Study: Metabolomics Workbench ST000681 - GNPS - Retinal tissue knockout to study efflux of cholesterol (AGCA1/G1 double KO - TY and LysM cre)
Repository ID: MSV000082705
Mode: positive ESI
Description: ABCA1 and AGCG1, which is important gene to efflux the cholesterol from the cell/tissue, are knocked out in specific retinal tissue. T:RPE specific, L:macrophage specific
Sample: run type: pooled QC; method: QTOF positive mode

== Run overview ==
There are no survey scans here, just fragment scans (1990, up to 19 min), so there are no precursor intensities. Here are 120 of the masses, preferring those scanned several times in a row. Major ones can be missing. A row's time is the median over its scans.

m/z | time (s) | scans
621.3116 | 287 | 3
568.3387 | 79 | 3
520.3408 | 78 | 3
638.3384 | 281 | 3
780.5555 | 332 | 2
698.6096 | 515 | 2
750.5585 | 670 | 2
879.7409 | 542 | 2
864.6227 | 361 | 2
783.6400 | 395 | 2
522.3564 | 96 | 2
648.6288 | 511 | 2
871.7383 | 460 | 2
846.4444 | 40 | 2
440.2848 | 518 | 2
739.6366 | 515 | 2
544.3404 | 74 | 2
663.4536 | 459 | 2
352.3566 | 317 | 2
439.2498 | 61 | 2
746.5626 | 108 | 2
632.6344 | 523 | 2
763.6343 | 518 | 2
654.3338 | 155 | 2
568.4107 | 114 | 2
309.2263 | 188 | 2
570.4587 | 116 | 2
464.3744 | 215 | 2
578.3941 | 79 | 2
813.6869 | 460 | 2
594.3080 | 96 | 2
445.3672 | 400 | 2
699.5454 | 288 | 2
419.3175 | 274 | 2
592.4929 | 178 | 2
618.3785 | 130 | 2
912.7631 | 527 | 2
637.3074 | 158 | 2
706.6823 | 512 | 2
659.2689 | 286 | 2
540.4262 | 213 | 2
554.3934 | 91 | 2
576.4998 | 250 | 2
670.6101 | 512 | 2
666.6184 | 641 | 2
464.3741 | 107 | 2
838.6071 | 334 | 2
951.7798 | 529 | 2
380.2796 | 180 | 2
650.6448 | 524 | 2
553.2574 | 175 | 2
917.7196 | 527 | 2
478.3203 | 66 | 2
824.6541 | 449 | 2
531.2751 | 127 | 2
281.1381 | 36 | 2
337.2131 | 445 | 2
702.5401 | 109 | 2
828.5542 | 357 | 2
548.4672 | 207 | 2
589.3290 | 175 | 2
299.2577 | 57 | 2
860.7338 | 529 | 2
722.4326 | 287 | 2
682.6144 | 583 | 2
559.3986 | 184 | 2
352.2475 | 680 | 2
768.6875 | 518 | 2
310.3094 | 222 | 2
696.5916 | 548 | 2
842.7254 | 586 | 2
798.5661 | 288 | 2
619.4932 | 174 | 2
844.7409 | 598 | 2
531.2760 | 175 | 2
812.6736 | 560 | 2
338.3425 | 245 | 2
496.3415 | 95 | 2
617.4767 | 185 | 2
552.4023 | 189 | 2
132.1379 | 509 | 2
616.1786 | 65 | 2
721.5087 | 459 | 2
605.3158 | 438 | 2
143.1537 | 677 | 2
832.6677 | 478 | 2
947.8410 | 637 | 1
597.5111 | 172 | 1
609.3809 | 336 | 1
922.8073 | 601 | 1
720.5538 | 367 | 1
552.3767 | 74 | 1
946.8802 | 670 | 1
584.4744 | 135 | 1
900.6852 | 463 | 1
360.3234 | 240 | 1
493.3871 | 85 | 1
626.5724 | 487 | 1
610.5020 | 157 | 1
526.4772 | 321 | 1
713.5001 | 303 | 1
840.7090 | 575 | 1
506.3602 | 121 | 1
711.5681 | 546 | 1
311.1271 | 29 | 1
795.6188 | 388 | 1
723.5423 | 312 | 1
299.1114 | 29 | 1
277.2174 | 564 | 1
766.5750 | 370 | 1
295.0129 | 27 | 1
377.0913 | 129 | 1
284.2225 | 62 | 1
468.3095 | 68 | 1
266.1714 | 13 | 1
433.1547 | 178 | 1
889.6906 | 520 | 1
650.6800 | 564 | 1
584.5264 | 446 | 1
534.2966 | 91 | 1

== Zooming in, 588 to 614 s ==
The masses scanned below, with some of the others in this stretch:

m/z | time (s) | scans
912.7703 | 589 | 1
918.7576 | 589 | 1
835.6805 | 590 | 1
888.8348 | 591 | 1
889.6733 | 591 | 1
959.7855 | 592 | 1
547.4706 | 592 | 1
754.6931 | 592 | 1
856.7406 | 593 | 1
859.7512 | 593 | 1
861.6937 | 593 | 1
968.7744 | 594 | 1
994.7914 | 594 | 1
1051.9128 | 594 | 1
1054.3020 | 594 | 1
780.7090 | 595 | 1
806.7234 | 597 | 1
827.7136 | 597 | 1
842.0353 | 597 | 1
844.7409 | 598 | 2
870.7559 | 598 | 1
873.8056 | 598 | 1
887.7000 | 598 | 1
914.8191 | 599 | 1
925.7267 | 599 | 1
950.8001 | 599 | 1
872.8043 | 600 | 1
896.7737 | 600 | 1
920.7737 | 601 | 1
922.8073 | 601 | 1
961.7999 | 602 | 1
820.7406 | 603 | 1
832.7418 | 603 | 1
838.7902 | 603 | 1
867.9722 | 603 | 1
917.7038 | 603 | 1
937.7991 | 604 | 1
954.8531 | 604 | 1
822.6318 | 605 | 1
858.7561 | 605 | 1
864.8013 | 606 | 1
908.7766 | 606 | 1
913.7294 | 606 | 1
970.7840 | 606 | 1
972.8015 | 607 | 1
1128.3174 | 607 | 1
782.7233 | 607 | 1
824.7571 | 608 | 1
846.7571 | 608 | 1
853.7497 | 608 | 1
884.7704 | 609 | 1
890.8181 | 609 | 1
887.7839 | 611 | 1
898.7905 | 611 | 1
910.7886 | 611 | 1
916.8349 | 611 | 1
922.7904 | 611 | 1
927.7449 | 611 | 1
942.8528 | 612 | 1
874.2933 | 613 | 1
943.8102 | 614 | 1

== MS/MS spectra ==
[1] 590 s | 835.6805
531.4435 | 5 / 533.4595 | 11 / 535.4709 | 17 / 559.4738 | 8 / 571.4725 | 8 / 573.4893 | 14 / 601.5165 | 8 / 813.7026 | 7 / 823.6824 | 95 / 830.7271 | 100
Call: Ion formula probably C52H92NaO6+. Class: Glycerolipids. This ion alone may not settle the call.
Annotated peaks:
- 559.4738 C36H63O4+
- 573.4893 C37H65O4+

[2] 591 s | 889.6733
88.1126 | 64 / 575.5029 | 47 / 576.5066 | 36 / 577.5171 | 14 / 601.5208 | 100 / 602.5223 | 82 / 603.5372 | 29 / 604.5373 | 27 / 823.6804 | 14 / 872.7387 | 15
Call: Ion formula probably C55H94KO6+.
Annotated peaks:
- 575.5029 C37H67O4+
- 577.5171 C37H69O4+
- 601.5208 C39H69O4+
- 602.5223 C39H70O4+•
- 603.5372 C39H71O4+
- 604.5373 C41H73K+•
- 823.6804 C53H91O6+ (loss of C2H3K)

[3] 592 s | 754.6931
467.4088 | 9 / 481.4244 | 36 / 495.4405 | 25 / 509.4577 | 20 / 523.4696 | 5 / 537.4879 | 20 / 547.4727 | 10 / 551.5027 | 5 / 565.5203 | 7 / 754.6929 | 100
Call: Lipid: TG 43:0 (C46H88O6, [M+NH4]+). Only the total of carbons and double bonds is known.
Annotated peaks:
- 467.4088 C29H55O4+
- 481.4244 C30H57O4+
- 495.4405 C31H59O4+
- 509.4577 C32H61O4+
- 523.4696 C33H63O4+
- 537.4879 C34H65O4+
- 551.5027 C35H67O4+
- 565.5203 C36H69O4+ (loss of C10H23NO2)
- 754.6929 precursor

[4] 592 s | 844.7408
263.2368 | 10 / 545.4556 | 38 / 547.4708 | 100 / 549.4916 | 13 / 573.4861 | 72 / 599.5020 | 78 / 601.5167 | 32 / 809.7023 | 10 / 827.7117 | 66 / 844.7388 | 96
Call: [M+NH4]+ of TG 50:4, C53H94O6 (rule-based lipid annotation).
Annotated peaks:
- 263.2368 C18H31O+
- 545.4556 C35H61O4+
- 547.4708 C35H63O4+
- 573.4861 C37H65O4+
- 599.5020 C39H67O4+
- 601.5167 C39H69O4+
- 809.7023 C53H93O5+ (loss of H2O + NH3)
- 827.7117 C53H95O6+ (loss of NH3)
- 844.7388 precursor

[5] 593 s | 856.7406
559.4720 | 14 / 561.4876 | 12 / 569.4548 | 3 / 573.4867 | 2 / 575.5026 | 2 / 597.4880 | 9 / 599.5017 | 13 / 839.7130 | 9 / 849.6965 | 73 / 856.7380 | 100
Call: The ion is C54H98NO6+.

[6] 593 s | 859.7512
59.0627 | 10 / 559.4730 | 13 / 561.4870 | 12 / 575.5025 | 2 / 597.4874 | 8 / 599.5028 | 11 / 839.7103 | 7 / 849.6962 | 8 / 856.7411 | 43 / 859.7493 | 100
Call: The ion is C53H99N2O6+. This ion alone may not settle the call.

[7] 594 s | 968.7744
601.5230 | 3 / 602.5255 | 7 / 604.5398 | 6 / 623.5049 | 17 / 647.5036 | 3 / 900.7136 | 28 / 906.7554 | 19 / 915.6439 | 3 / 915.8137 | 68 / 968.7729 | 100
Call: Ion formula probably C63H102NO6+.

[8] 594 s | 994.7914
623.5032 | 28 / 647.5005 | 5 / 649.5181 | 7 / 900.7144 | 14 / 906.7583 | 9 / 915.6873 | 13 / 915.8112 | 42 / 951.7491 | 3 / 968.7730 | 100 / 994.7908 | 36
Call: Ion formula probably C65H104NO6+.
Annotated peaks:
- 623.5032 C41H67O4+
- 647.5005 C43H67O4+
- 649.5181 C43H69O4+
- 900.7144 C59H96O6+•
- 906.7583 C58H100NO6+ (loss of C7H4)
- 968.7730 C63H102NO6+ (loss of C2H2)
- 994.7908 precursor

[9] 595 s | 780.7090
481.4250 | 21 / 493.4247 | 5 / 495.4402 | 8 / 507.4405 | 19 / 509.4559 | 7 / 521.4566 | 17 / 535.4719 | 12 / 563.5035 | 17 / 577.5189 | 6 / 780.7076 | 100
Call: Lipid: TG 45:1 (C48H90O6, [M+NH4]+).
Annotated peaks:
- 481.4250 C30H57O4+
- 493.4247 C31H57O4+
- 495.4402 C31H59O4+
- 507.4405 C32H59O4+
- 509.4559 C32H61O4+
- 521.4566 C33H61O4+
- 535.4719 C34H63O4+
- 563.5035 C36H67O4+
- 577.5189 C37H69O4+
- 780.7076 precursor

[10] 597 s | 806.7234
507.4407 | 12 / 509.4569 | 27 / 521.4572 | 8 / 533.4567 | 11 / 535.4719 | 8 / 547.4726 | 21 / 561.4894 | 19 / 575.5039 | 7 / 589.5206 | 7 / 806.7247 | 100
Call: Lipid: TG 47:2 (C50H92O6, [M+NH4]+).
Annotated peaks:
- 507.4407 C32H59O4+
- 509.4569 C32H61O4+
- 521.4572 C33H61O4+
- 533.4567 C34H61O4+
- 535.4719 C34H63O4+
- 547.4726 C35H63O4+
- 561.4894 C36H65O4+
- 575.5039 C37H67O4+
- 589.5206 C38H69O4+
- 806.7247 precursor

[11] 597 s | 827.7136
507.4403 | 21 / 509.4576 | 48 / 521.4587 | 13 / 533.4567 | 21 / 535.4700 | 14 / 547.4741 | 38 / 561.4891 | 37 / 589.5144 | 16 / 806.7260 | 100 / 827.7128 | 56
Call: Comes out with scan 4, and together they fit one molecule, C53H94O6, as [M+NH4]+ there and [M+H]+ here. The ion is then C53H95O6+.
Annotated peaks:
- 507.4403 C32H59O4+
- 509.4576 C32H61O4+
- 521.4587 C33H61O4+
- 533.4567 C34H61O4+
- 535.4700 C34H63O4+
- 547.4741 C35H63O4+
- 561.4891 C36H65O4+
- 589.5144 C38H69O4+
- 827.7128 precursor

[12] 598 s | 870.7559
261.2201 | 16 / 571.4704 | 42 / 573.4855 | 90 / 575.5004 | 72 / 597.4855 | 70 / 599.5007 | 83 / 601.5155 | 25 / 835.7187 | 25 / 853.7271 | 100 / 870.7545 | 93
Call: [M+NH4]+ of TG 52:5, C55H96O6 (rule-based lipid annotation).
Annotated peaks:
- 261.2201 C18H29O+
- 571.4704 C37H63O4+
- 573.4855 C37H65O4+
- 575.5004 C37H67O4+
- 597.4855 C39H65O4+
- 599.5007 C39H67O4+
- 601.5155 C39H69O4+
- 835.7187 C55H95O5+ (loss of H2O + NH3)
- 853.7271 C55H97O6+ (loss of NH3)
- 870.7545 precursor

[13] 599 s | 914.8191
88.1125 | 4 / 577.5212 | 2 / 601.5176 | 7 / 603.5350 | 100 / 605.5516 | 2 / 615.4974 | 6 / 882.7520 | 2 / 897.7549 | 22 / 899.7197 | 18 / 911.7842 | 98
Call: Ion formula probably C58H108NO6+.

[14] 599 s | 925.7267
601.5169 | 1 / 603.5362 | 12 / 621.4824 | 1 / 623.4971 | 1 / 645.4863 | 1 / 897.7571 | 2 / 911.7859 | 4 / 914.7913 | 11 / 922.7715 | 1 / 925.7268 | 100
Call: The ion is C59H98NaO6+. This ion alone may not settle the call.

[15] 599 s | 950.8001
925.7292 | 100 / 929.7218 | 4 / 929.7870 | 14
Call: Ion formula probably C61H106NO6+. What was isolated is the M+2 isotope of that ion.

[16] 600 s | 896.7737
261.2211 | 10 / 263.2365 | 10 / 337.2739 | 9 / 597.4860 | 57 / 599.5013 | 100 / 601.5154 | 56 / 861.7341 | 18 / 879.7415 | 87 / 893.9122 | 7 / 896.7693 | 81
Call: triacylglycerol; TG 54:6; C57H98O6; [M+NH4]+.
Annotated peaks:
- 261.2211 C18H29O+
- 263.2365 C18H31O+
- 337.2739 C21H37O3+
- 597.4860 C39H65O4+
- 599.5013 C39H67O4+
- 601.5154 C39H69O4+
- 861.7341 C57H97O5+ (loss of H2O + NH3)
- 879.7415 C57H99O6+ (loss of NH3)
- 896.7693 precursor

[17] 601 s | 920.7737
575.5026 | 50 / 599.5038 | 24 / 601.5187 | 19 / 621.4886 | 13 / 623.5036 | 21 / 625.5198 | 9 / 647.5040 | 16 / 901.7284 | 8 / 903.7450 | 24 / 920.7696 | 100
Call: Lipid: TG 56:8 (C59H98O6, [M+NH4]+).
Annotated peaks:
- 575.5026 C37H67O4+
- 599.5038 C39H67O4+
- 601.5187 C39H69O4+
- 621.4886 C41H65O4+
- 623.5036 C41H67O4+
- 625.5198 C41H69O4+
- 647.5040 C43H67O4+
- 903.7450 C59H99O6+ (loss of NH3)
- 920.7696 precursor

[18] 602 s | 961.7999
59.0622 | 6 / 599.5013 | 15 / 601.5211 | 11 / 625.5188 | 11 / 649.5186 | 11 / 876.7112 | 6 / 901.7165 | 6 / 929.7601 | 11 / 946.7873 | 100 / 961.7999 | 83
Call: The ion is C61H105N2O6+. This ion alone may not settle the call.

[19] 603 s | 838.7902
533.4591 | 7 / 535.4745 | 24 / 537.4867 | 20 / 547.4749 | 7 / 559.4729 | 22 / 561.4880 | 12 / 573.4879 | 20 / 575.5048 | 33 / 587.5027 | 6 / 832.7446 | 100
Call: Ion formula probably C52H104NO6+. A better scan would help confirm this. Much of the strong signal is not assigned to this ion.

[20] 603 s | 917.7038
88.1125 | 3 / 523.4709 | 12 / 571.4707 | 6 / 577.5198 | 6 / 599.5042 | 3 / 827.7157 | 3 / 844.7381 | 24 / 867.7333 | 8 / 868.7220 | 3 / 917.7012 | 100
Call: Elutes with scan 16, and the two masses fit one molecule, C57H98O6, as [M+NH4]+ there and [M+K]+ here. The ion is then C57H98KO6+.

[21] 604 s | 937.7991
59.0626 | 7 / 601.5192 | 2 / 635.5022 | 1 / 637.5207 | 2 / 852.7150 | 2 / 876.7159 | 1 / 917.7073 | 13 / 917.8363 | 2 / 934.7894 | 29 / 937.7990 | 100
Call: The ion is C59H105N2O6+. This ion alone may not settle the call.

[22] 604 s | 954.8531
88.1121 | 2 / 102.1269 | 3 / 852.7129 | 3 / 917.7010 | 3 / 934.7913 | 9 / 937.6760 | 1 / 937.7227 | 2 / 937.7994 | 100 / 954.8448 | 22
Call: Ion formula probably C61H112NO6+. Much of the strong signal is not assigned to this ion.

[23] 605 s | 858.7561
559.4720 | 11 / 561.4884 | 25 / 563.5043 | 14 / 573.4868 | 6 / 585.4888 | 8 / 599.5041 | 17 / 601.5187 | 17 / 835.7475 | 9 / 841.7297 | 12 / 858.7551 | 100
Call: triacylglycerol; TG 51:4; C54H96O6; [M+NH4]+.
Annotated peaks:
- 559.4720 C36H63O4+
- 561.4884 C36H65O4+
- 563.5043 C36H67O4+
- 573.4868 C37H65O4+
- 585.4888 C38H65O4+
- 599.5041 C39H67O4+
- 601.5187 C39H69O4+
- 841.7297 C54H97O6+ (loss of NH3)
- 858.7551 precursor

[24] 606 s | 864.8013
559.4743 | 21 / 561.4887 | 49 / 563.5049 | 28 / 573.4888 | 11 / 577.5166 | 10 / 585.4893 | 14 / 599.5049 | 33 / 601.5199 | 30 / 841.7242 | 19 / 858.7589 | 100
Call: The ion is C54H106NO6+. A better scan would help confirm this. Much of the strong signal is not assigned to this ion.

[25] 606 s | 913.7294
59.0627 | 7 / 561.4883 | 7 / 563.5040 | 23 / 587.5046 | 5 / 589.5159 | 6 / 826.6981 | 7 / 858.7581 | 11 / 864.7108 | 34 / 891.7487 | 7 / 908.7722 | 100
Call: Ion formula probably C58H98NaO6+.

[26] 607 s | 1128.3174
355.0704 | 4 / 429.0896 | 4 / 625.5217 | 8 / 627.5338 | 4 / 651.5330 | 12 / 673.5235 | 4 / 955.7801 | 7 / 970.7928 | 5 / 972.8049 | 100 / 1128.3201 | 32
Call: Reads as siloxane background ion. A better scan would help confirm this.

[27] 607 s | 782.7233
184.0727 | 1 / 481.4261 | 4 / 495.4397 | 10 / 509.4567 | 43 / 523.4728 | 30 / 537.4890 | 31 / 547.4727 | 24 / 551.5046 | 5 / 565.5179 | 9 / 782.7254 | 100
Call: [M+NH4]+ of TG 45:0, C48H92O6 (rule-based lipid annotation).
Annotated peaks:
- 481.4261 C30H57O4+
- 495.4397 C31H59O4+
- 509.4567 C32H61O4+
- 523.4728 C33H63O4+
- 537.4890 C34H65O4+
- 551.5046 C35H67O4+
- 565.5179 C36H69O4+
- 782.7254 precursor

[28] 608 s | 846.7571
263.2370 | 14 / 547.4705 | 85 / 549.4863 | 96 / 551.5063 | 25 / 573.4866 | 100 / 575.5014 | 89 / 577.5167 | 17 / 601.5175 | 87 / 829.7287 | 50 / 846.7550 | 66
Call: [M+NH4]+ of TG 50:3, C53H96O6 (rule-based lipid annotation).
Annotated peaks:
- 263.2370 C18H31O+
- 547.4705 C35H63O4+
- 549.4863 C35H65O4+
- 573.4866 C37H65O4+
- 575.5014 C37H67O4+
- 577.5167 C37H69O4+
- 601.5175 C39H69O4+
- 829.7287 C53H97O6+ (loss of NH3)
- 846.7550 precursor

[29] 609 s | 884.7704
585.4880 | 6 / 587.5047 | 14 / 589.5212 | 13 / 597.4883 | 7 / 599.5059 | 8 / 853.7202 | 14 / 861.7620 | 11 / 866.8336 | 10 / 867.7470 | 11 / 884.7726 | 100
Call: Level 3: TG 53:5 | C56H98O6 | [M+NH4]+.
Annotated peaks:
- 585.4880 C38H65O4+
- 587.5047 C38H67O4+
- 589.5212 C38H69O4+
- 597.4883 C39H65O4+
- 599.5059 C39H67O4+
- 867.7470 C56H99O6+ (loss of NH3)
- 884.7726 precursor

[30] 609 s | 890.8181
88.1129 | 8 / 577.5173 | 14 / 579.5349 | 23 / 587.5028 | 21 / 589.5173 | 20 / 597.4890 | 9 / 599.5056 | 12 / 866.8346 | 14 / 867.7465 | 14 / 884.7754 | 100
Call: triacylglycerol; TG 53:2; C56H104O6; [M+NH4]+. Only the total of carbons and double bonds is known.
Annotated peaks:
- 88.1129 C5H14N+
- 577.5173 C37H69O4+
- 579.5349 C37H71O4+
- 589.5173 C38H69O4+

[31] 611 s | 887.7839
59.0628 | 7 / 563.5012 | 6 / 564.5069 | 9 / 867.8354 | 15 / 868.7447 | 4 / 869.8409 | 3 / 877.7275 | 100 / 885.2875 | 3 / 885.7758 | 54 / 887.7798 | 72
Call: The ion is C55H103N2O6+. This ion alone may not settle the call. Much of the strong signal is not assigned to this ion.

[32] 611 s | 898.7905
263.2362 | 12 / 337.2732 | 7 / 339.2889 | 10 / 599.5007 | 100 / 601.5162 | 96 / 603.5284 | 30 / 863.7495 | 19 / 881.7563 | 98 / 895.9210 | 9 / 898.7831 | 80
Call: triacylglycerol; TG 54:5; C57H100O6; [M+NH4]+.
Annotated peaks:
- 263.2362 C18H31O+
- 337.2732 C21H37O3+
- 339.2889 C21H39O3+
- 599.5007 C39H67O4+
- 601.5162 C39H69O4+
- 863.7495 C57H99O5+ (loss of H2O + NH3)
- 881.7563 C57H101O6+ (loss of NH3)
- 898.7831 precursor

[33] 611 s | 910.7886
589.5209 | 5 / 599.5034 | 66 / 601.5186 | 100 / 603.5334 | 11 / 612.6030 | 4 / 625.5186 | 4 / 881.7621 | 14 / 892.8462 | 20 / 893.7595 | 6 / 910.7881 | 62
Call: [M+NH4]+ of TG 55:6, C58H100O6 (rule-based lipid annotation).
Annotated peaks:
- 599.5034 C39H67O4+
- 601.5186 C39H69O4+
- 603.5334 C39H71O4+
- 881.7621 C57H101O6+ (loss of CH3N)
- 893.7595 C58H101O6+ (loss of NH3)
- 910.7881 precursor

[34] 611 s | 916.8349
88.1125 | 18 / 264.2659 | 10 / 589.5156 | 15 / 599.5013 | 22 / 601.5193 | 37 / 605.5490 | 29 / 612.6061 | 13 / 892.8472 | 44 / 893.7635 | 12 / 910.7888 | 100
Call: Ion formula probably C58H110NO6+.

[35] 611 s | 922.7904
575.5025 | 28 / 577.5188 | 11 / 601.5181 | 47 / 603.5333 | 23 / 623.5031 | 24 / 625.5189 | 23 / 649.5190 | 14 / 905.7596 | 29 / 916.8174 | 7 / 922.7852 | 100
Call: Lipid: TG 56:7 (C59H100O6, [M+NH4]+).
Annotated peaks:
- 575.5025 C37H67O4+
- 577.5188 C37H69O4+
- 601.5181 C39H69O4+
- 603.5333 C39H71O4+
- 623.5031 C41H67O4+
- 625.5189 C41H69O4+
- 649.5190 C43H69O4+
- 905.7596 C59H101O6+ (loss of NH3)
- 922.7852 precursor

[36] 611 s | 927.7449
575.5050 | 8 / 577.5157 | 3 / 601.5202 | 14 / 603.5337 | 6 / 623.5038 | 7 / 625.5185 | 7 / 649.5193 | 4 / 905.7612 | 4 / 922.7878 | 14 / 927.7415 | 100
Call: Elutes with scan 35, and the two masses fit one molecule, C59H100O6, as [M+NH4]+ there and [M+Na]+ here. So this ion is probably C59H100NaO6+.
Annotated peaks:
- 575.5050 C37H67O4+
- 601.5202 C39H69O4+
- 927.7415 precursor

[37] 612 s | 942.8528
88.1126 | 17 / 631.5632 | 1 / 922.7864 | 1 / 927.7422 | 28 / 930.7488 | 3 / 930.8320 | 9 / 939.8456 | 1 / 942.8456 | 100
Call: Ion formula probably C60H112NO6+.

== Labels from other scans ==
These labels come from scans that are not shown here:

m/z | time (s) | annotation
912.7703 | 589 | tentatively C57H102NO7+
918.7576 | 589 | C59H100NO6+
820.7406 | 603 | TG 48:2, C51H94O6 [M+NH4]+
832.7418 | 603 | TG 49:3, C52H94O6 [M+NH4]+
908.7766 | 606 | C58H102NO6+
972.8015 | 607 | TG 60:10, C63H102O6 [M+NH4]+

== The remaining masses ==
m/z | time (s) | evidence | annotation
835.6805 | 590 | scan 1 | tentatively C52H92NaO6+
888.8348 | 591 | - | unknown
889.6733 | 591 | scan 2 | tentatively C55H94KO6+
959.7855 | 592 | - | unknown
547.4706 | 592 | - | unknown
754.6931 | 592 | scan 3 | TG 43:0, C46H88O6 [M+NH4]+
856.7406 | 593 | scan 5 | probably C54H98NO6+
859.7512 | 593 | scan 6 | probably C53H99N2O6+
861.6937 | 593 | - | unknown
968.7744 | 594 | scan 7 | tentatively C63H102NO6+
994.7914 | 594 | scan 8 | tentatively C65H104NO6+
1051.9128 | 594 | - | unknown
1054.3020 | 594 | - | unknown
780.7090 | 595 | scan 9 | TG 45:1, C48H90O6 [M+NH4]+
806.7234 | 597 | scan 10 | TG 47:2, C50H92O6 [M+NH4]+
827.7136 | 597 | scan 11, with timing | probably [M+H]+ of the molecule that gives 844.7409 (TG 50:4)
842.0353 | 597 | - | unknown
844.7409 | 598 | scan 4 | TG 50:4, C53H94O6 [M+NH4]+
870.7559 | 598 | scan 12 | TG 52:5, C55H96O6 [M+NH4]+
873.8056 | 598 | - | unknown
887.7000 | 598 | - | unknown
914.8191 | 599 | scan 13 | tentatively C58H108NO6+
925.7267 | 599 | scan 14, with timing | probably [M+Na]+ of the molecule that gives 920.7737 (TG 56:8)
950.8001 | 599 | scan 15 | perhaps an isotope peak of C61H106NO6+
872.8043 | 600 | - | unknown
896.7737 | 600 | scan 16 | TG 54:6, C57H98O6 [M+NH4]+
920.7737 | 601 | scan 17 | TG 56:8, C59H98O6 [M+NH4]+
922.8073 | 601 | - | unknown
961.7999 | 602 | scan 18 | probably C61H105N2O6+
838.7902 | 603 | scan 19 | tentatively C52H104NO6+ (the spectrum may be mixed)
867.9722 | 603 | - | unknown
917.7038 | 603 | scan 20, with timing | probably [M+K]+ of the molecule that gives 896.7737 (TG 54:6)
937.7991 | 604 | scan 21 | probably C59H105N2O6+
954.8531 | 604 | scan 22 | tentatively C61H112NO6+ (the spectrum may be mixed)
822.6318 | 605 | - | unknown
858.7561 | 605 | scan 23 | TG 51:4, C54H96O6 [M+NH4]+
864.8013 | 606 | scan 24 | probably C54H106NO6+ (the spectrum may be mixed)
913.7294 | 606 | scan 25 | tentatively C58H98NaO6+
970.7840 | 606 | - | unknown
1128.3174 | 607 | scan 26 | probably a siloxane background ion
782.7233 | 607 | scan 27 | TG 45:0, C48H92O6 [M+NH4]+
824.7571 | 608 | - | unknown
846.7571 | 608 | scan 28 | TG 50:3, C53H96O6 [M+NH4]+
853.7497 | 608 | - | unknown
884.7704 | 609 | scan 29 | TG 53:5, C56H98O6 [M+NH4]+
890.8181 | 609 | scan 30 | TG 53:2, C56H104O6 [M+NH4]+
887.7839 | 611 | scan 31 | probably C55H103N2O6+ (the spectrum may be mixed)
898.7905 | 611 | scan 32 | TG 54:5, C57H100O6 [M+NH4]+
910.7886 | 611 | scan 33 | TG 55:6, C58H100O6 [M+NH4]+
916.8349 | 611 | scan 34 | tentatively C58H110NO6+
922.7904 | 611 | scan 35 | TG 56:7, C59H100O6 [M+NH4]+
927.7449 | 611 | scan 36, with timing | probably [M+Na]+ of the molecule that gives 922.7904 (TG 56:7)
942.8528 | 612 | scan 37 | tentatively C60H112NO6+
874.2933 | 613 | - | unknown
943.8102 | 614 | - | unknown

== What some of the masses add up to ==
- At 598 s, 2 masses probably come from one molecule, TG 50:4 (C53H94O6): 844.7409 [M+NH4]+ and 827.7136 [M+H]+.
- At 600 s, 2 masses probably come from one molecule, TG 54:6 (C57H98O6): 896.7737 [M+NH4]+ and 917.7038 [M+K]+.
- At 601 s, 2 masses probably come from one molecule, TG 56:8 (C59H98O6): 920.7737 [M+NH4]+ and 925.7267 [M+Na]+.
- At 611 s, 2 masses probably come from one molecule, TG 56:7 (C59H100O6): 922.7904 [M+NH4]+ and 927.7449 [M+Na]+.